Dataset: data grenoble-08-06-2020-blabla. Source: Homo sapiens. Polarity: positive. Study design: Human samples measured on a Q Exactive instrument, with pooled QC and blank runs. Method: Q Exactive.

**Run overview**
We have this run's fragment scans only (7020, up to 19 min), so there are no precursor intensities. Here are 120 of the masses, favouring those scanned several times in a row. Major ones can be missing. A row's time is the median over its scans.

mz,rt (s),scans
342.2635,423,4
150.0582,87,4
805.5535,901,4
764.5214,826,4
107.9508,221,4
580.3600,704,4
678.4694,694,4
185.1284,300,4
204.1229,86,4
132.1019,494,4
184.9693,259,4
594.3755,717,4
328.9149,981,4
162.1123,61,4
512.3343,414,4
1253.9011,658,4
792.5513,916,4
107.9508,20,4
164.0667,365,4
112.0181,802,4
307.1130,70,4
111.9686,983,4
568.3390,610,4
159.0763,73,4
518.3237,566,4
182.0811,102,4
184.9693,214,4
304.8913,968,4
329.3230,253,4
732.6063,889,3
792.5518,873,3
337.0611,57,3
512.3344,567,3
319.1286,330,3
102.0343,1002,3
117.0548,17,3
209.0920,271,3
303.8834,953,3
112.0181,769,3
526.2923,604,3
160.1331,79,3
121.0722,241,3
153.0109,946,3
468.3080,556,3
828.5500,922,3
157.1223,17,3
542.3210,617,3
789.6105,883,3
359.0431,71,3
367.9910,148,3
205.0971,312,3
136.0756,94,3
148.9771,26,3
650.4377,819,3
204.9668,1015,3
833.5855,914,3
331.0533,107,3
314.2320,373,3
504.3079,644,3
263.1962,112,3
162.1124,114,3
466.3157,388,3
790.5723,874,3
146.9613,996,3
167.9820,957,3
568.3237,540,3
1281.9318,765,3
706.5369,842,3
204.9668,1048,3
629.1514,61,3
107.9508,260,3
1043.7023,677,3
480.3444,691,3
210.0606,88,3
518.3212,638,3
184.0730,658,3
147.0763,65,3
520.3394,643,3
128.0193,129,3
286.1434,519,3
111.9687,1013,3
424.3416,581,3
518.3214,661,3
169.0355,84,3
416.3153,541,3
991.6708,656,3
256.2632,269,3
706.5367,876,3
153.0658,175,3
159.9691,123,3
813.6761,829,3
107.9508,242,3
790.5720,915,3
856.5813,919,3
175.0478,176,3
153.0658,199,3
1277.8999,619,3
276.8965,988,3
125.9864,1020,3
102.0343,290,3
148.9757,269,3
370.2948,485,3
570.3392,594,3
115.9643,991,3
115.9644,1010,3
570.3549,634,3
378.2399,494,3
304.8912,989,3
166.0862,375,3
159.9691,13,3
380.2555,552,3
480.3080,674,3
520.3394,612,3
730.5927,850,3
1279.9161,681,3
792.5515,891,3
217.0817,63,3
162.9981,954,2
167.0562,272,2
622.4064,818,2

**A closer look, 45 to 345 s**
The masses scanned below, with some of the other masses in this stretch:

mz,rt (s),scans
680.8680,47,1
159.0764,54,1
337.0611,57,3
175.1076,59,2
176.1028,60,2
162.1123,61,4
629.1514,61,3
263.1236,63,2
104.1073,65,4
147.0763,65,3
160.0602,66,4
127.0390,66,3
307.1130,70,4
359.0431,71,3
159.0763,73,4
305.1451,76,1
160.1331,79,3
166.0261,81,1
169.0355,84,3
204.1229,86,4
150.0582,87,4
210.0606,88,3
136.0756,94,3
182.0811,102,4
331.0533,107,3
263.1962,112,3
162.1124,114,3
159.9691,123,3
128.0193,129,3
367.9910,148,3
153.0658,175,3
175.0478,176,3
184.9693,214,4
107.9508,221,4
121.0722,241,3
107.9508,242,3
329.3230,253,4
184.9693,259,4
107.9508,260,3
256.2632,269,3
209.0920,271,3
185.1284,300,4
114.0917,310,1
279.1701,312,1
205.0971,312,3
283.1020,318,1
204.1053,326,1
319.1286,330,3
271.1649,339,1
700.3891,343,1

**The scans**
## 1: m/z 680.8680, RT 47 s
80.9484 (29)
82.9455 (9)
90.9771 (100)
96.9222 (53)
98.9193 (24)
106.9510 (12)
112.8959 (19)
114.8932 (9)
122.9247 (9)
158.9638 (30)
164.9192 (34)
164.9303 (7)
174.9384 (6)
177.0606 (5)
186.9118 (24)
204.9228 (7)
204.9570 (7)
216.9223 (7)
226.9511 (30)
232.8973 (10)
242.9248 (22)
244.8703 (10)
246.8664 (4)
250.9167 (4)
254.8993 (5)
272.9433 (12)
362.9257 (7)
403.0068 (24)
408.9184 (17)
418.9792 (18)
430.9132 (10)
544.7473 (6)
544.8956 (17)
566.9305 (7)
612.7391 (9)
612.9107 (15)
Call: Likely inorganic or metal-containing ion. (p = 0.65)

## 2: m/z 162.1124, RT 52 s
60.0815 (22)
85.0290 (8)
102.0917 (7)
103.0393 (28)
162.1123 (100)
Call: The ion is C7H16NO3+. (p = 1.00).
Peak formulas, by exact mass: 60.0815 C3H10N+; 85.0290 C4H5O2+; 102.0917 C5H12NO+ (C2H4O2 lost); 103.0393 C4H7O3+ (C3H9N lost); 162.1123 precursor

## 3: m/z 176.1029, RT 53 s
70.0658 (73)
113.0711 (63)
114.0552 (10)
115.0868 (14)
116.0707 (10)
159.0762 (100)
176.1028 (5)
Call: Level 2: Citrulline | C6H13N3O3 | [M+H]+ | NC(=O)NCCCC(N)C(=O)O Isomers are not excluded.
Peak formulas, by exact mass: 70.0658 C4H8N+; 113.0711 C5H9N2O+ (CH5NO2 lost); 114.0552 C5H8NO2+ (CH6N2O lost); 115.0868 C5H11N2O+ (CH3NO2 lost); 116.0707 C5H10NO2+ (CH4N2O lost); 159.0762 C6H11N2O3+ (NH3 lost); 176.1028 precursor

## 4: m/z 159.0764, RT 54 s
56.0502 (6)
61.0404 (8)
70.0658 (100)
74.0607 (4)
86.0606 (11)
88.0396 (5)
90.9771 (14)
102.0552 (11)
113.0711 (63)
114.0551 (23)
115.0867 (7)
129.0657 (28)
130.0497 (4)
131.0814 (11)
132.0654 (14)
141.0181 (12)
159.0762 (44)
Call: The ion is C6H11N2O3+. (p = 0.97).
Peak formulas, by exact mass: 56.0502 C3H6N+; 70.0658 C4H8N+ (C2H3NO3 lost); 74.0607 C3H8NO+ (C3H3NO2 lost); 86.0606 C4H8NO+ (C2H3NO2 lost); 88.0396 C3H6NO2+ (C3H5NO lost); 102.0552 C4H8NO2+ (C2H3NO lost); 113.0711 C5H9N2O+ (CH2O2 lost); 114.0551 C5H8NO2+ (CH3NO lost); 115.0867 C5H11N2O+ (CO2 lost); 129.0657 C5H9N2O2+ (CH2O lost); 130.0497 C5H8NO3+ (CH3N lost); 131.0814 C5H11N2O2+ (CO lost); 132.0654 C5H10NO3+ (HCN lost); 159.0762 precursor

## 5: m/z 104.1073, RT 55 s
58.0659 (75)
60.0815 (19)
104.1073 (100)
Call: The ion is C5H14NO+. (p = 1.00). Likely class: Organonitrogen compounds.
Peak formulas, by exact mass: 58.0659 C3H8N+ (C2H6O lost); 60.0815 C3H10N+ (C2H4O lost); 104.1073 precursor

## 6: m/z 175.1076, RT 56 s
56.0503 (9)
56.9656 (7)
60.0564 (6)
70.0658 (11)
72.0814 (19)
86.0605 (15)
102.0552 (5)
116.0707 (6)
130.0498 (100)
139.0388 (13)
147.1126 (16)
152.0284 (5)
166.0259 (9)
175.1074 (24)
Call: The ion is C7H15N2O3+. (p = 0.99).
Peak formulas, by exact mass: 56.0503 C3H6N+; 70.0658 C4H8N+; 72.0814 C4H10N+; 86.0605 C4H8NO+ (C3H7NO2 lost); 102.0552 C4H8NO2+ (C3H7NO lost); 116.0707 C5H10NO2+ (C2H5NO lost); 130.0498 C5H8NO3+ (C2H7N lost); 147.1126 C6H15N2O2+ (CO lost); 175.1074 precursor

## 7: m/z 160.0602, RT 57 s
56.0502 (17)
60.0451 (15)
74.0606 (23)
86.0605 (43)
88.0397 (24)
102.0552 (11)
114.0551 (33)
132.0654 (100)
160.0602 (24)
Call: The ion is C6H10NO4+. (p = 1.00). Likely class: Carboxylic acids and derivatives. May be an in-source fragment.
Peak formulas, by exact mass: 56.0502 C3H6N+; 60.0451 C2H6NO+; 74.0606 C3H8NO+ (C3H2O3 lost); 86.0605 C4H8NO+ (C2H2O3 lost); 88.0397 C3H6NO2+ (C3H4O2 lost); 102.0552 C4H8NO2+ (C2H2O2 lost); 114.0551 C5H8NO2+ (CH2O2 lost); 132.0654 C5H10NO3+ (CO lost); 160.0602 precursor

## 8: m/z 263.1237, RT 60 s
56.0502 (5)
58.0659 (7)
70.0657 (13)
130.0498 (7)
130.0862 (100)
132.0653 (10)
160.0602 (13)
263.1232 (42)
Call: C10H19N2O6+; most likely C10H18N2O6 as [M+H]+. No structure assigned. (p = 0.99). Likely class: Carboxylic acids and derivatives.
Peak formulas, by exact mass: 56.0502 C3H6N+; 58.0659 C3H8N+; 70.0657 C4H8N+; 130.0498 C5H8NO3+; 130.0862 C6H12NO2+; 132.0653 C5H10NO3+; 160.0602 C6H10NO4+; 263.1232 precursor
Candidates for C10H18N2O6 [M+H]+, with the chance of each: 2-[2-[bis(carboxymethyl)amino]ethyl-ethylamino]acetic acid, CCN(CCN(CC(=O)O)CC(=O)O)CC(=O)O (in silico), p=0.21; other, p=0.79

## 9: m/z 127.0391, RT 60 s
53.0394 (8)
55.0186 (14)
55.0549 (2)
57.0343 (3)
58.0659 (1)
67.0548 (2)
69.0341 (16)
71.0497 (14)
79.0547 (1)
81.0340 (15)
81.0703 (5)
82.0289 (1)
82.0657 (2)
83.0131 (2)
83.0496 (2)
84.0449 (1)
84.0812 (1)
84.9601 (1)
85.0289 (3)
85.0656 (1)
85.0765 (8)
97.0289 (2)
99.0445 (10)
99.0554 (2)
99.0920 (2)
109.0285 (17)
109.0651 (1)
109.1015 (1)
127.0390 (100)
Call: The ion is C6H7O3+. (p = 1.00).
Peak formulas, by exact mass: 53.0394 C4H5+ (C2H2O3 lost); 55.0186 C3H3O+ (C3H4O2 lost); 55.0549 C4H7+ (C2O3 lost); 57.0343 C3H5O+ (C3H2O2 lost); 69.0341 C4H5O+ (C2H2O2 lost); 71.0497 C4H7O+ (C2O2 lost); 81.0340 C5H5O+ (CH2O2 lost); 83.0131 C4H3O2+ (C2H4O lost); 83.0496 C5H7O+ (CO2 lost); 85.0289 C4H5O2+ (C2H2O lost); 97.0289 C5H5O2+ (CH2O lost); 99.0445 C5H7O2+ (CO lost); 109.0285 C6H5O2+ (H2O lost); 127.0390 precursor

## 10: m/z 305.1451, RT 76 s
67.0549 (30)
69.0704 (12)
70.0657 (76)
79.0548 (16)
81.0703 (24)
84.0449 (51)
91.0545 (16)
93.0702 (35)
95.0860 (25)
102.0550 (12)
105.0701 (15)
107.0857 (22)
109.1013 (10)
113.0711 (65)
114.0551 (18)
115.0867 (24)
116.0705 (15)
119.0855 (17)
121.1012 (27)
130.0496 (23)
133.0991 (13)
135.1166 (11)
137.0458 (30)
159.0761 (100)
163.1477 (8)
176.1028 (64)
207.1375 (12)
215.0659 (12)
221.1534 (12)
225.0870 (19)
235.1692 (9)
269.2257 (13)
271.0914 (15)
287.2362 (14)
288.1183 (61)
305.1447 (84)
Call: [M+H]+ of C11H20N4O6, probably gamma-glutamylcitrulline, NC(=O)NCCCC(NC(=O)CCC(N)C(=O)O)C(=O)O. (p = 0.72). Likely class: Carboxylic acids and derivatives.
Peak formulas, by exact mass: 67.0549 C5H7+; 69.0704 C5H9+; 70.0657 C4H8N+; 79.0548 C6H7+; 81.0703 C6H9+; 84.0449 C4H6NO+; 91.0545 C7H7+; 93.0702 C7H9+; 95.0860 C7H11+; 102.0550 C4H8NO2+; 105.0701 C8H9+; 107.0857 C8H11+; 109.1013 C8H13+; 113.0711 C5H9N2O+; 114.0551 C5H8NO2+; 115.0867 C5H11N2O+; 116.0705 C5H10NO2+; 119.0855 C9H11+; 121.1012 C9H13+; 130.0496 C5H8NO3+; 159.0761 C6H11N2O3+; 176.1028 C6H14N3O3+; 215.0659 C8H11N2O5+ (C3H10N2O lost); 225.0870 C10H13N2O4+; 305.1447 precursor
Candidates for C11H20N4O6 [M+H]+, with the chance of each: gamma-glutamylcitrulline, NC(=O)NCCCC(NC(=O)CCC(N)C(=O)O)C(=O)O, p=0.72; other, p=0.28

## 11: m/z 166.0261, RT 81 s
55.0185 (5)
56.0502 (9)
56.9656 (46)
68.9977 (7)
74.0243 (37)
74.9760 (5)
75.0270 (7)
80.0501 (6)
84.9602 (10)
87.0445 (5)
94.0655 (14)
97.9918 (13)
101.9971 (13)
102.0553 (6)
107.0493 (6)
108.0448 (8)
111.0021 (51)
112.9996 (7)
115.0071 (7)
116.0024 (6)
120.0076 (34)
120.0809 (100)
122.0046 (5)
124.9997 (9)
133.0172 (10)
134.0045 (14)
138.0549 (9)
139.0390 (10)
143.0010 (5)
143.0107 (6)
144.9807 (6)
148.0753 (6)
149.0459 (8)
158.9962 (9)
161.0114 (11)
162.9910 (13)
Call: By mass alone: 102.0553 C4H8NO2+, 87.0445 C4H7O2+, 74.0243 C2H4NO2+, 55.0185 C3H3O+. No formula scored well. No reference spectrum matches.

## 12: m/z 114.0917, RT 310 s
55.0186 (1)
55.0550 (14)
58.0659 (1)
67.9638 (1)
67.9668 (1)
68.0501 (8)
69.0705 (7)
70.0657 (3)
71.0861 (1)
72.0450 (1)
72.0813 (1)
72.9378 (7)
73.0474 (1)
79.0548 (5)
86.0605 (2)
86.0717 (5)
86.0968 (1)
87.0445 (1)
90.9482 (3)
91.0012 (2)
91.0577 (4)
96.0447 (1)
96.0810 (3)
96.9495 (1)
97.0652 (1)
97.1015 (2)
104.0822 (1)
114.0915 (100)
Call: The ion is C6H12NO+. May be an in-source fragment. (p = 1.00).
Peak formulas, by exact mass: 55.0186 C3H3O+ (C3H9N lost); 55.0550 C4H7+ (C2H5NO lost); 58.0659 C3H8N+ (C3H4O lost); 68.0501 C4H6N+ (C2H6O lost); 69.0705 C5H9+ (CH3NO lost); 70.0657 C4H8N+ (C2H4O lost); 71.0861 C5H11+ (HNCO lost); 72.0450 C3H6NO+ (C3H6 lost); 72.0813 C4H10N+ (C2H2O lost); 79.0548 C6H7+ (H2O + NH3 lost); 86.0605 C4H8NO+ (C2H4 lost); 86.0968 C5H12N+ (CO lost); 96.0810 C6H10N+ (H2O lost); 97.0652 C6H9O+ (NH3 lost); 114.0915 precursor

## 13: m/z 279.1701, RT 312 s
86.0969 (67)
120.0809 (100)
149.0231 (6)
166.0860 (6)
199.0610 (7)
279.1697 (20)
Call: [M+H]+ of C15H22N2O3. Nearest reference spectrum H-Leu-Phe-OH, OC(=O)C(Cc1ccccc1)NC(=O)C(N)CC(C)C; the fit is partial, so an isomer is as likely. The isomer Phenylalanylisoleucine (CCC(C)C(NC(=O)C(N)Cc1ccccc1)C(=O)O) fits about as well.
Peak formulas, by exact mass: 86.0969 C5H12N+; 120.0809 C8H10N+; 166.0860 C9H12NO2+; 279.1697 precursor

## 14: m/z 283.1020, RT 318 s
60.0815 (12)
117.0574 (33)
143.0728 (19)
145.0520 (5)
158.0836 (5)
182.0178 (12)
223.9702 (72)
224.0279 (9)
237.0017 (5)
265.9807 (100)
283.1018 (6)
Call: Ion formula probably C14H18ClN2O2+. What was isolated is the M+2 isotope of that ion.

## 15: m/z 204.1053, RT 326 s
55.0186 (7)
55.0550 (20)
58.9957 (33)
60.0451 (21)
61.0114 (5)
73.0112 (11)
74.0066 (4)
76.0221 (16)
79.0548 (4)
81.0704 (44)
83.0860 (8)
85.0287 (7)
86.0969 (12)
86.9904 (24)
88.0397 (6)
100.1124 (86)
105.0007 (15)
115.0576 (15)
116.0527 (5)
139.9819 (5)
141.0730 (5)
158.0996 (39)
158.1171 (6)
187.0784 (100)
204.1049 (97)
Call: C9H18NO2S+; most likely C9H17NO2S as [M+H]+. No structure assigned. (p = 0.99).
Peak formulas, by exact mass: 55.0186 C3H3O+; 55.0550 C4H7+; 58.9957 C2H3S+; 60.0451 C2H6NO+; 61.0114 C2H5S+; 73.0112 C3H5S+; 74.0066 C2H4NS+; 76.0221 C2H6NS+; 79.0548 C6H7+; 81.0704 C6H9+; 83.0860 C6H11+; 85.0287 C4H5O2+; 86.0969 C5H12N+; 86.9904 C3H3OS+; 88.0397 C3H6NO2+; 100.1124 C6H14N+; 105.0007 C3H5O2S+ (C6H13N lost); 115.0576 C6H11S+ (C3H7NO2 lost); 116.0527 C5H10NS+ (C4H8O2 lost); 141.0730 C8H13S+ (CH5NO2 lost); 158.0996 C8H16NS+ (CH2O2 lost); 158.1171 C8H16NO2+ (CH2S lost); 187.0784 C9H15O2S+ (NH3 lost); 204.1049 precursor
Candidates for C9H17NO2S [M+H]+, with the chance of each: 2-pentyl-1,3-thiazolidine-4-carboxylic acid, CCCCCC1NC(C(=O)O)CS1, p=0.27; 2-pentan-2-yl-1,3-thiazolidine-4-carboxylic acid, CCCC(C)C1NC(C(=O)O)CS1, p=0.12; CC(C)CCC1NC(C(=O)O)CS1 (in silico), p=0.04; CCC(C)CC1NC(C(=O)O)CS1 (in silico), p=0.03; other, p=0.54

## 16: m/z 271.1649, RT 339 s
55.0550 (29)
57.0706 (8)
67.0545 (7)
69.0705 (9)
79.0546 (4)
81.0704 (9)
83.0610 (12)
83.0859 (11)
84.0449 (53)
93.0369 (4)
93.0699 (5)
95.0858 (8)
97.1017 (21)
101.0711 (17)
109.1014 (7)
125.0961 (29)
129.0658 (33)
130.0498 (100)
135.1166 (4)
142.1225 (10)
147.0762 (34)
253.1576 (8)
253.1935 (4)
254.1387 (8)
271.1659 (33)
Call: FA 8:1 amide of glutamine, C13H22N2O4, [M+H]+ (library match).
Peak formulas, by exact mass: 55.0550 C4H7+; 67.0545 C5H7+; 69.0705 C5H9+; 79.0546 C6H7+; 81.0704 C6H9+; 83.0610 C4H7N2+; 83.0859 C6H11+; 84.0449 C4H6NO+; 97.1017 C7H13+; 101.0711 C4H9N2O+; 125.0961 C8H13O+; 129.0658 C5H9N2O2+; 130.0498 C5H8NO3+; 142.1225 C8H16NO+; 147.0762 C5H11N2O3+; 254.1387 C13H20NO4+ (NH3 lost); 271.1659 precursor

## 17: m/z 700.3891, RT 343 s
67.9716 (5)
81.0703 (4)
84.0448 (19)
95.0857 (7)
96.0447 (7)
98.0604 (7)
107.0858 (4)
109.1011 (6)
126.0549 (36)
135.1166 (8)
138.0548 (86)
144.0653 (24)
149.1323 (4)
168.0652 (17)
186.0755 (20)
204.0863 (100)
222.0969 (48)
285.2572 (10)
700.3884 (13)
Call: C35H58NO13+; most likely C35H57NO13 as [M+H]+. No structure assigned. (p = 0.88). Likely class: Steroids and steroid derivatives.
Peak formulas, by exact mass: 81.0703 C6H9+; 84.0448 C4H6NO+; 95.0857 C7H11+; 96.0447 C5H6NO+; 98.0604 C5H8NO+; 107.0858 C8H11+; 109.1011 C8H13+; 126.0549 C6H8NO2+; 135.1166 C10H15+; 138.0548 C7H8NO2+; 144.0653 C6H10NO3+; 149.1323 C11H17+; 168.0652 C8H10NO3+; 204.0863 C8H14NO5+; 222.0969 C8H16NO6+; 700.3884 precursor

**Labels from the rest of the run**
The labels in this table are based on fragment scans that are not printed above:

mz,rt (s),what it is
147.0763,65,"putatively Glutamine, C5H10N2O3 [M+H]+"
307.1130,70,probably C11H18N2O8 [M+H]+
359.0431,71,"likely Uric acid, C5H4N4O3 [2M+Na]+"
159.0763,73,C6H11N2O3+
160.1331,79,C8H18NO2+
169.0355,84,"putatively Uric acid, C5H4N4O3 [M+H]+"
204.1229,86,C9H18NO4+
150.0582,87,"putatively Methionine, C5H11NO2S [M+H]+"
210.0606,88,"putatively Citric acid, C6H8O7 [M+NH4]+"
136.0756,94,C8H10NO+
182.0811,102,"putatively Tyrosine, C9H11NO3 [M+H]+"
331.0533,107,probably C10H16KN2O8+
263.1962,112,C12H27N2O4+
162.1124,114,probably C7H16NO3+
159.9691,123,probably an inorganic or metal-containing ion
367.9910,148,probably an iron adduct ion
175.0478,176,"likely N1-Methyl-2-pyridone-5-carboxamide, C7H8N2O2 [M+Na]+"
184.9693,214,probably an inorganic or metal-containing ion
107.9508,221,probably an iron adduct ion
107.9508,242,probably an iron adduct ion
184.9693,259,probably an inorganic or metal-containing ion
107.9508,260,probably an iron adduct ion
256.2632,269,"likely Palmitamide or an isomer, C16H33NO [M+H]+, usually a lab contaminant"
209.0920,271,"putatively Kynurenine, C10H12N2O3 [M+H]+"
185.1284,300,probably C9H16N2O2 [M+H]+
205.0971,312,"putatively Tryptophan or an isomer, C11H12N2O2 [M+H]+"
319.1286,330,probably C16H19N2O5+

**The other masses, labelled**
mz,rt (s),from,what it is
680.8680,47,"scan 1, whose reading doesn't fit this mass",unassigned
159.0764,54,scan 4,C6H11N2O3+
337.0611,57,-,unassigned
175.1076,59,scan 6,C7H15N2O3+
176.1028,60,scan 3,"putatively Citrulline, C6H13N3O3 [M+H]+"
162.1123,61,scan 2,C7H16NO3+
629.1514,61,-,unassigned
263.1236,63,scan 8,probably C10H18N2O6 [M+H]+
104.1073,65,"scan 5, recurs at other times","C5H14NO+ (perhaps background, or a peak's tail)"
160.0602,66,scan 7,C6H10NO4+
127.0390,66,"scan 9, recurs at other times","C6H7O3+ (perhaps background, or a peak's tail)"
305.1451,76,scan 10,"likely gamma-glutamylcitrulline, C11H20N4O6 [M+H]+"
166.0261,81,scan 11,unassigned
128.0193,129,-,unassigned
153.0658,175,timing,probably [M+H]+ of the molecule that gives 175.0478 (likely N1-Methyl-2-pyridone-5-carboxamide)
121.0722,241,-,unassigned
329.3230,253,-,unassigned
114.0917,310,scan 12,C6H12NO+
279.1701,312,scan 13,"tentatively H-Leu-Phe-OH or an isomer, C15H22N2O3 [M+H]+"
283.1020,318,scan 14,perhaps an isotope peak of C14H18ClN2O2+
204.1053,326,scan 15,probably C9H17NO2S [M+H]+
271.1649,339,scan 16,"putatively FA 8:1 amide of glutamine, C13H22N2O4 [M+H]+"
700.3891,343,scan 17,probably C35H57NO13 [M+H]+

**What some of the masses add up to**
- At 176 s, 2 masses probably come from one molecule, likely N1-Methyl-2-pyridone-5-carboxamide (C7H8N2O2): 175.0478 [M+Na]+ and 153.0658 [M+H]+.